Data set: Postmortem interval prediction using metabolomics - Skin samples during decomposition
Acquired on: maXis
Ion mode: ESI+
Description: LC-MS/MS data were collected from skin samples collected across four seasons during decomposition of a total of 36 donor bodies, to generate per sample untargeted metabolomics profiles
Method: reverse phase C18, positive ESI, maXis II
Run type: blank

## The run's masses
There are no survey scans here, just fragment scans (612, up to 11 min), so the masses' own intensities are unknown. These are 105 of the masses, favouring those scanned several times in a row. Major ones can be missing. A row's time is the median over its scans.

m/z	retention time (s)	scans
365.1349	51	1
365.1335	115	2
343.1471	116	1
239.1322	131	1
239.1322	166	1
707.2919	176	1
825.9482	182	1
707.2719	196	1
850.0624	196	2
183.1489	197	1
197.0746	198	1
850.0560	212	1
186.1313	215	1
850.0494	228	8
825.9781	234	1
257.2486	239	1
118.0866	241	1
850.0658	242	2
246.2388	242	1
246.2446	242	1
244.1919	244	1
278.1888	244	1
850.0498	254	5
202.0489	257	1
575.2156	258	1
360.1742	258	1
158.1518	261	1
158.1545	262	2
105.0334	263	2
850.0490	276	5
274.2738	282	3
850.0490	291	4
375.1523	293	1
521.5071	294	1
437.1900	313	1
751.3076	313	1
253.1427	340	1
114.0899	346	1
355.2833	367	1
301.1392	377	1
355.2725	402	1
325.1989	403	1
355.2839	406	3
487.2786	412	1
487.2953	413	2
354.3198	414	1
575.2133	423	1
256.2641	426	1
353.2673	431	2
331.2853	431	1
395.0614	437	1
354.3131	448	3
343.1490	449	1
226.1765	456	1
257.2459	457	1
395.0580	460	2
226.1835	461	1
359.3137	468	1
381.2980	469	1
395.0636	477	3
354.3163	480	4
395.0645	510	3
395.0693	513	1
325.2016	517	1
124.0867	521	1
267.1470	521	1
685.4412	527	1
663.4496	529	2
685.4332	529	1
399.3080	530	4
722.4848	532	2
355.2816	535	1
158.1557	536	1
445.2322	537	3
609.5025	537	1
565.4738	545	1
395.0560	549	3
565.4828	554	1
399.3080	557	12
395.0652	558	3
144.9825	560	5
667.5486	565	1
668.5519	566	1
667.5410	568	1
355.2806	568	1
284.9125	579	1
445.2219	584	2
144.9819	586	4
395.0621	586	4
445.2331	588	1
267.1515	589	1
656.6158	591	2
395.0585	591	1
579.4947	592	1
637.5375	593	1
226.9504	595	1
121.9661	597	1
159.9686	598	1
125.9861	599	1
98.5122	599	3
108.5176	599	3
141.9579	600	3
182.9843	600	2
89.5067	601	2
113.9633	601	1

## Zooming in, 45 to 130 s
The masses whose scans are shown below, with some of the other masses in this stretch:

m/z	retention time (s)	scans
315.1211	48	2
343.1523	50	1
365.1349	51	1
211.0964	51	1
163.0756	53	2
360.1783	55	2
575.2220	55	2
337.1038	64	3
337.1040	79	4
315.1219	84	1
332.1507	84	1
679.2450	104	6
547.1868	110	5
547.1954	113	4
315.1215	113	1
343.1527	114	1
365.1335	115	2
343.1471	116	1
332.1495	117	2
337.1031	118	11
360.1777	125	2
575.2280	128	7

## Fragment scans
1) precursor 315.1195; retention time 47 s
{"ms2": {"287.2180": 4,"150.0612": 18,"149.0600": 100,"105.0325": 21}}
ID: Likely Diethylene glycol dibenzoate, O=C(OCCOCCOC(=O)c1ccccc1)c1ccccc1 (C18H18O5, [M+H]+). This scan alone may not settle the call. (p = 0.84).
Possible structures for C18H18O5 [M+H]+ (probability):
- Diethylene glycol dibenzoate, O=C(OCCOCCOC(=O)c1ccccc1)c1ccccc1: 84%
- other: 16%
Assigned peaks:
- 105.0325: C7H5O+ benzoyl
- 149.0600: C9H9O2+ (*CCOC(=O)c1ccccc1)

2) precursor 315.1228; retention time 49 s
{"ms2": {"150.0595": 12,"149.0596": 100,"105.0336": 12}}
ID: Likely Diethylene glycol dibenzoate, O=C(OCCOCCOC(=O)c1ccccc1)c1ccccc1 (C18H18O5, [M+H]+). This scan alone may not settle the call. (p = 0.87).
Possible structures for C18H18O5 [M+H]+ (probability):
- Diethylene glycol dibenzoate, O=C(OCCOCCOC(=O)c1ccccc1)c1ccccc1: 87%
- other: 13%
Assigned peaks:
- 105.0336: C7H5O+ benzoyl
- 149.0596: C9H9O2+ (*CCOC(=O)c1ccccc1)

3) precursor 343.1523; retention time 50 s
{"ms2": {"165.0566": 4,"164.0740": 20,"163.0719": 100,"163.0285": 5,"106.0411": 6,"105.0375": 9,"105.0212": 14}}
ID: Ion formula C20H23O5+; adduct and structure open. This scan alone may not settle the call. Much of the strong signal is not assigned to this ion.

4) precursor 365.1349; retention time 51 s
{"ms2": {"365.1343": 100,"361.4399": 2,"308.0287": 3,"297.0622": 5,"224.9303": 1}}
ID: Tentative composition C20H22NaO5+. Another ion of the same compound would help confirm this.

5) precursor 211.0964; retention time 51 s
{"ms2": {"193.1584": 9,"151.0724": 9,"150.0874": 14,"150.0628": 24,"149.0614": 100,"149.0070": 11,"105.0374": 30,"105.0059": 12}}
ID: Likely 2-(2-Hydroxyethoxy)ethyl benzoate, O=C(OCCOCCO)c1ccccc1 (C11H14O4, [M+H]+). (p = 0.76). Class: Benzene and substituted derivatives. This scan alone may not settle the call.
Possible structures for C11H14O4 [M+H]+ (probability):
- 2-(2-Hydroxyethoxy)ethyl benzoate, O=C(OCCOCCO)c1ccccc1: 76%
- other: 24%
Assigned peaks:
- 149.0614: C9H9O2+ (*CCOC(=O)c1ccccc1)

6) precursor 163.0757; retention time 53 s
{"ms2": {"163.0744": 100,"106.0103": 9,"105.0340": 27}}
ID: Ion C10H11O2+, likely [M+H]+ of C10H10O2; structure open. This scan alone may not settle the call. (p = 0.83).
Possible structures for C10H10O2 [M+H]+ (probability):
- Benzoylacetone, CC(=O)CC(=O)c1ccccc1: 27%
- Allyl benzoate, C=CCOC(=O)c1ccccc1: 10%
- 1-(7-methoxycyclohepta-1,3,4,6-tetraen-1-yl)ethanone, COC1=CC=C=CC=C1C(C)=O: 7%
- other: 56%
Assigned peaks:
- 105.0340: C7H5O+ (C3H6O lost)
- 163.0744: precursor

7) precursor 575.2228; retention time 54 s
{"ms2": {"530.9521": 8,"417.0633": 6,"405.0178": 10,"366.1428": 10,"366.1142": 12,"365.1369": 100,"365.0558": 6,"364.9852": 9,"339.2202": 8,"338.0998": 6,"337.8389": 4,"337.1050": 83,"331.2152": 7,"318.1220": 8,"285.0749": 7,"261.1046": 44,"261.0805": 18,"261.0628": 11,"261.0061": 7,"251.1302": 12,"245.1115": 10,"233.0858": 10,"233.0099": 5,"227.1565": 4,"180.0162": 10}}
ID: Ion C31H36NaO9+, likely [M+Na]+ of C31H36O9; structure open. This scan alone may not settle the call. (p = 0.74).
Assigned peaks:
- 251.1302: C14H19O4+
- 261.0628: C10H13O8+
- 339.2202: C19H31O5+
- 405.0178: C19H10NaO9+

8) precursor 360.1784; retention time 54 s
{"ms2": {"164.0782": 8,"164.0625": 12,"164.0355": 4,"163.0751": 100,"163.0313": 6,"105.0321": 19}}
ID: [M+NH4]+ of C20H22O5; best candidate, uncertain: Di(propylene glycol) dibenzoate, CC(COCC(C)OC(=O)c1ccccc1)OC(=O)c1ccccc1. (p = 0.62). Class: Benzene and substituted derivatives.
Possible structures for C20H22O5 [M+NH4]+ (probability):
- Di(propylene glycol) dibenzoate, CC(COCC(C)OC(=O)c1ccccc1)OC(=O)c1ccccc1: 62%
- 2-(2-benzoyloxypropoxy)propyl benzoate, CC(COC(=O)c1ccccc1)OCC(C)OC(=O)c1ccccc1: 14%
- 2-(1-benzoyloxypropan-2-yloxy)propyl benzoate, CC(COC(=O)c1ccccc1)OC(C)COC(=O)c1ccccc1: 6%
- 3-(3-benzoyloxypropoxy)propyl benzoate, O=C(OCCCOCCCOC(=O)c1ccccc1)c1ccccc1: 4%
- other: 14%
Assigned peaks:
- 105.0321: C7H5O+
- 163.0751: C10H11O2+
- 164.0355: C8H6NO3+

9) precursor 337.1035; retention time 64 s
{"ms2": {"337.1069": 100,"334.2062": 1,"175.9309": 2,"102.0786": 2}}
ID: Tentative composition C18H18NaO5+. This scan alone may not settle the call.

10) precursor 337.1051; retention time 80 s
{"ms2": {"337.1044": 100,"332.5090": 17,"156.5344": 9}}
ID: Tentative composition C18H18NaO5+. Another ion of the same compound would help confirm this.

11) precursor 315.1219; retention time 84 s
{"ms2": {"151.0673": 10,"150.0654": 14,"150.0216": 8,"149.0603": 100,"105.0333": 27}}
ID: Likely Diethylene glycol dibenzoate, O=C(OCCOCCOC(=O)c1ccccc1)c1ccccc1 (C18H18O5, [M+H]+). (p = 0.84).
Possible structures for C18H18O5 [M+H]+ (probability):
- Diethylene glycol dibenzoate, O=C(OCCOCCOC(=O)c1ccccc1)c1ccccc1: 84%
- other: 16%
Assigned peaks:
- 105.0333: C7H5O+ benzoyl
- 149.0603: C9H9O2+ (*CCOC(=O)c1ccccc1)

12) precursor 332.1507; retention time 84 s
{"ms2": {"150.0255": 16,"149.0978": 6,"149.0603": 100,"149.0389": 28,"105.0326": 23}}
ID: Likely Diethylene glycol dibenzoate, O=C(OCCOCCOC(=O)c1ccccc1)c1ccccc1 or a close isomer (C18H18O5, [M+NH4]+). (p = 0.85). Class: Benzene and substituted derivatives.
Possible structures for C18H18O5 [M+NH4]+ (probability):
- Diethylene glycol dibenzoate, O=C(OCCOCCOC(=O)c1ccccc1)c1ccccc1: 43%
- other: 57%
Assigned peaks:
- 105.0326: C7H5O+
- 149.0603: C9H9O2+
- 149.0978: C10H13O+

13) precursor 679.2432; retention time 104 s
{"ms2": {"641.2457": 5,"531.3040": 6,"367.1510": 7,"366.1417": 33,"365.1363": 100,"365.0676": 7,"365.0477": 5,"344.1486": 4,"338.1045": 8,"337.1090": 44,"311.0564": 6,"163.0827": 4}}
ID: Tentative composition C35H35N8O5S+. This scan alone may not settle the call. (p = 0.67).
Possible structures for C35H34N8O5S [M+H]+ (probability):
- [C-]#[N+]C(=Cc1cc2c(s1)-c1ccc(N(C)CCOC(=O)NCc3ccc(COc4nc(N)nc5nc[nH]c45)cc3)cc1C2(C)C)C(=O)OC: 22%
- COC(=O)C(C#N)=Cc1cc2c(s1)-c1ccc(N(C)CCOC(=O)NCc3ccc(COc4nc(N)nc5nc[nH]c45)cc3)cc1C2(C)C: 7%
- other: 71%
Assigned peaks:
- 163.0827: C4H11N4O3+
- 531.3040: C32H35N8+

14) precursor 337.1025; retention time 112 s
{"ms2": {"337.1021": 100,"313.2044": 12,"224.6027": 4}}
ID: Ion formula C18H18NaO5+; adduct and structure open. Another ion of the same compound would help confirm this.

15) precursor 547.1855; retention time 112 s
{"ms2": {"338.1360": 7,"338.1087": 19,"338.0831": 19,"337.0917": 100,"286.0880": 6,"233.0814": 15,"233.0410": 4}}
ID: Formula candidates: C25H31N4O8S+, score 0.10. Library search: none.

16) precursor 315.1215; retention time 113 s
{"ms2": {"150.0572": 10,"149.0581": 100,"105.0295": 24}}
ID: Likely Diethylene glycol dibenzoate, O=C(OCCOCCOC(=O)c1ccccc1)c1ccccc1 or a close isomer (C18H18O5, [M+H]+). (p = 0.89).
Possible structures for C18H18O5 [M+H]+ (probability):
- Diethylene glycol dibenzoate, O=C(OCCOCCOC(=O)c1ccccc1)c1ccccc1: 44%
- other: 56%
Assigned peaks:
- 149.0581: C9H9O2+

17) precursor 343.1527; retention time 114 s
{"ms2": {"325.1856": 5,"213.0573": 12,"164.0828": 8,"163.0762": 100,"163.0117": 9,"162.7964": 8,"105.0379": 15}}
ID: [M+H]+ of C20H22O5; best candidate, uncertain: Di(propylene glycol) dibenzoate, CC(COCC(C)OC(=O)c1ccccc1)OC(=O)c1ccccc1. This scan alone may not settle the call. (p = 0.63).
Possible structures for C20H22O5 [M+H]+ (probability):
- Di(propylene glycol) dibenzoate, CC(COCC(C)OC(=O)c1ccccc1)OC(=O)c1ccccc1: 63%
- other: 37%
Assigned peaks:
- 163.0762: C10H11O2+

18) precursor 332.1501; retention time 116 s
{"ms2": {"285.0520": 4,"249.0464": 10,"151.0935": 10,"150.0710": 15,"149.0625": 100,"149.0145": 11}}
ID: Tentative composition C18H22NO5+. This scan alone may not settle the call. Much of the strong signal is not assigned to this ion.

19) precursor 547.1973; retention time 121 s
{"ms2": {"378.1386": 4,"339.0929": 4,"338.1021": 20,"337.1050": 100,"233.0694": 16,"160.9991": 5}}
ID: Formula candidates: C32H32KN2O4+, score 0.15. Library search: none.

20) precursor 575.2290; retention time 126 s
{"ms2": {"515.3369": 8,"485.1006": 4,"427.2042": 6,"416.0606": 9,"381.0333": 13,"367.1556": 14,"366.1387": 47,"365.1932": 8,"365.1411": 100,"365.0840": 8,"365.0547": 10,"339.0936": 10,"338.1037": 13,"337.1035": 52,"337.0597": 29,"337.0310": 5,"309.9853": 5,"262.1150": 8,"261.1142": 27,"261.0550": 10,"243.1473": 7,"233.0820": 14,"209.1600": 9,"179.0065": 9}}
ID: Ion C31H36NaO9+, likely [M+Na]+ of C31H36O9; structure open. This scan alone may not settle the call. (p = 0.73).
Assigned peaks:
- 233.0820: C13H13O4+
- 261.1142: C15H17O4+
- 365.1411: C22H21O5+

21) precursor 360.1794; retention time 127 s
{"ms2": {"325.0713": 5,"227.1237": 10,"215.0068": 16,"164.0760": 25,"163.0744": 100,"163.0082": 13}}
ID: Likely Di(propylene glycol) dibenzoate, CC(COCC(C)OC(=O)c1ccccc1)OC(=O)c1ccccc1 or a close isomer (C20H22O5, [M+NH4]+). This scan alone may not settle the call. (p = 0.79).
Possible structures for C20H22O5 [M+NH4]+ (probability):
- Di(propylene glycol) dibenzoate, CC(COCC(C)OC(=O)c1ccccc1)OC(=O)c1ccccc1: 46%
- 2-(2-benzoyloxypropoxy)propyl benzoate, CC(COC(=O)c1ccccc1)OCC(C)OC(=O)c1ccccc1: 19%
- 2-(1-benzoyloxypropan-2-yloxy)propyl benzoate, CC(COC(=O)c1ccccc1)OC(C)COC(=O)c1ccccc1: 9%
- 3-(3-benzoyloxypropoxy)propyl benzoate, O=C(OCCCOCCCOC(=O)c1ccccc1)c1ccccc1: 8%
- other: 18%
Assigned peaks:
- 163.0744: C10H11O2+

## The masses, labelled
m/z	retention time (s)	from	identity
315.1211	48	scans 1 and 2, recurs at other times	likely Diethylene glycol dibenzoate, C18H18O5 [M+H]+, usually a lab contaminant (perhaps background, or a peak's tail)
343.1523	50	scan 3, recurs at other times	probably C20H23O5+ (the spectrum may be mixed) (perhaps background, or a peak's tail)
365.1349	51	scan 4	tentatively C20H22NaO5+
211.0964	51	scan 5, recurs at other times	likely 2-(2-Hydroxyethoxy)ethyl benzoate, C11H14O4 [M+H]+, usually a lab contaminant (perhaps background, or a peak's tail)
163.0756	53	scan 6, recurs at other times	probably C10H10O2 [M+H]+ (perhaps background, or a peak's tail)
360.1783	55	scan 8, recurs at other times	tentatively Di(propylene glycol) dibenzoate, C20H22O5 [M+NH4]+, usually a lab contaminant (perhaps background, or a peak's tail)
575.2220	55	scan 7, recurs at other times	probably C31H36O9 [M+Na]+ (perhaps background, or a peak's tail)
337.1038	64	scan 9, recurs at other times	tentatively C18H18NaO5+ (perhaps background, or a peak's tail)
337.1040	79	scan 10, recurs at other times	tentatively C18H18NaO5+ (perhaps background, or a peak's tail)
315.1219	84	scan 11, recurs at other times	likely Diethylene glycol dibenzoate, C18H18O5 [M+H]+, usually a lab contaminant (perhaps background, or a peak's tail)
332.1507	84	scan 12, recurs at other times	likely Diethylene glycol dibenzoate or an isomer, C18H18O5 [M+NH4]+, usually a lab contaminant (perhaps background, or a peak's tail)
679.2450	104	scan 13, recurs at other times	tentatively C35H35N8O5S+ (perhaps background, or a peak's tail)
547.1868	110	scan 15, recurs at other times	unknown (perhaps background, or a peak's tail)
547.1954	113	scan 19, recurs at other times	unknown (perhaps background, or a peak's tail)
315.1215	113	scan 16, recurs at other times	likely Diethylene glycol dibenzoate or an isomer, C18H18O5 [M+H]+, usually a lab contaminant (perhaps background, or a peak's tail)
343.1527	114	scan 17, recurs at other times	tentatively Di(propylene glycol) dibenzoate, C20H22O5 [M+H]+, usually a lab contaminant (perhaps background, or a peak's tail)
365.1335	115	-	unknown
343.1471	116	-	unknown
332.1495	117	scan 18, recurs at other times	tentatively C18H22NO5+ (the spectrum may be mixed) (perhaps background, or a peak's tail)
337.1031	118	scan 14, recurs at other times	probably C18H18NaO5+ (perhaps background, or a peak's tail)
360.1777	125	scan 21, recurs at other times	likely Di(propylene glycol) dibenzoate or an isomer, C20H22O5 [M+NH4]+, usually a lab contaminant (perhaps background, or a peak's tail)
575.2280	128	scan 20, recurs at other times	probably C31H36O9 [M+Na]+ (perhaps background, or a peak's tail)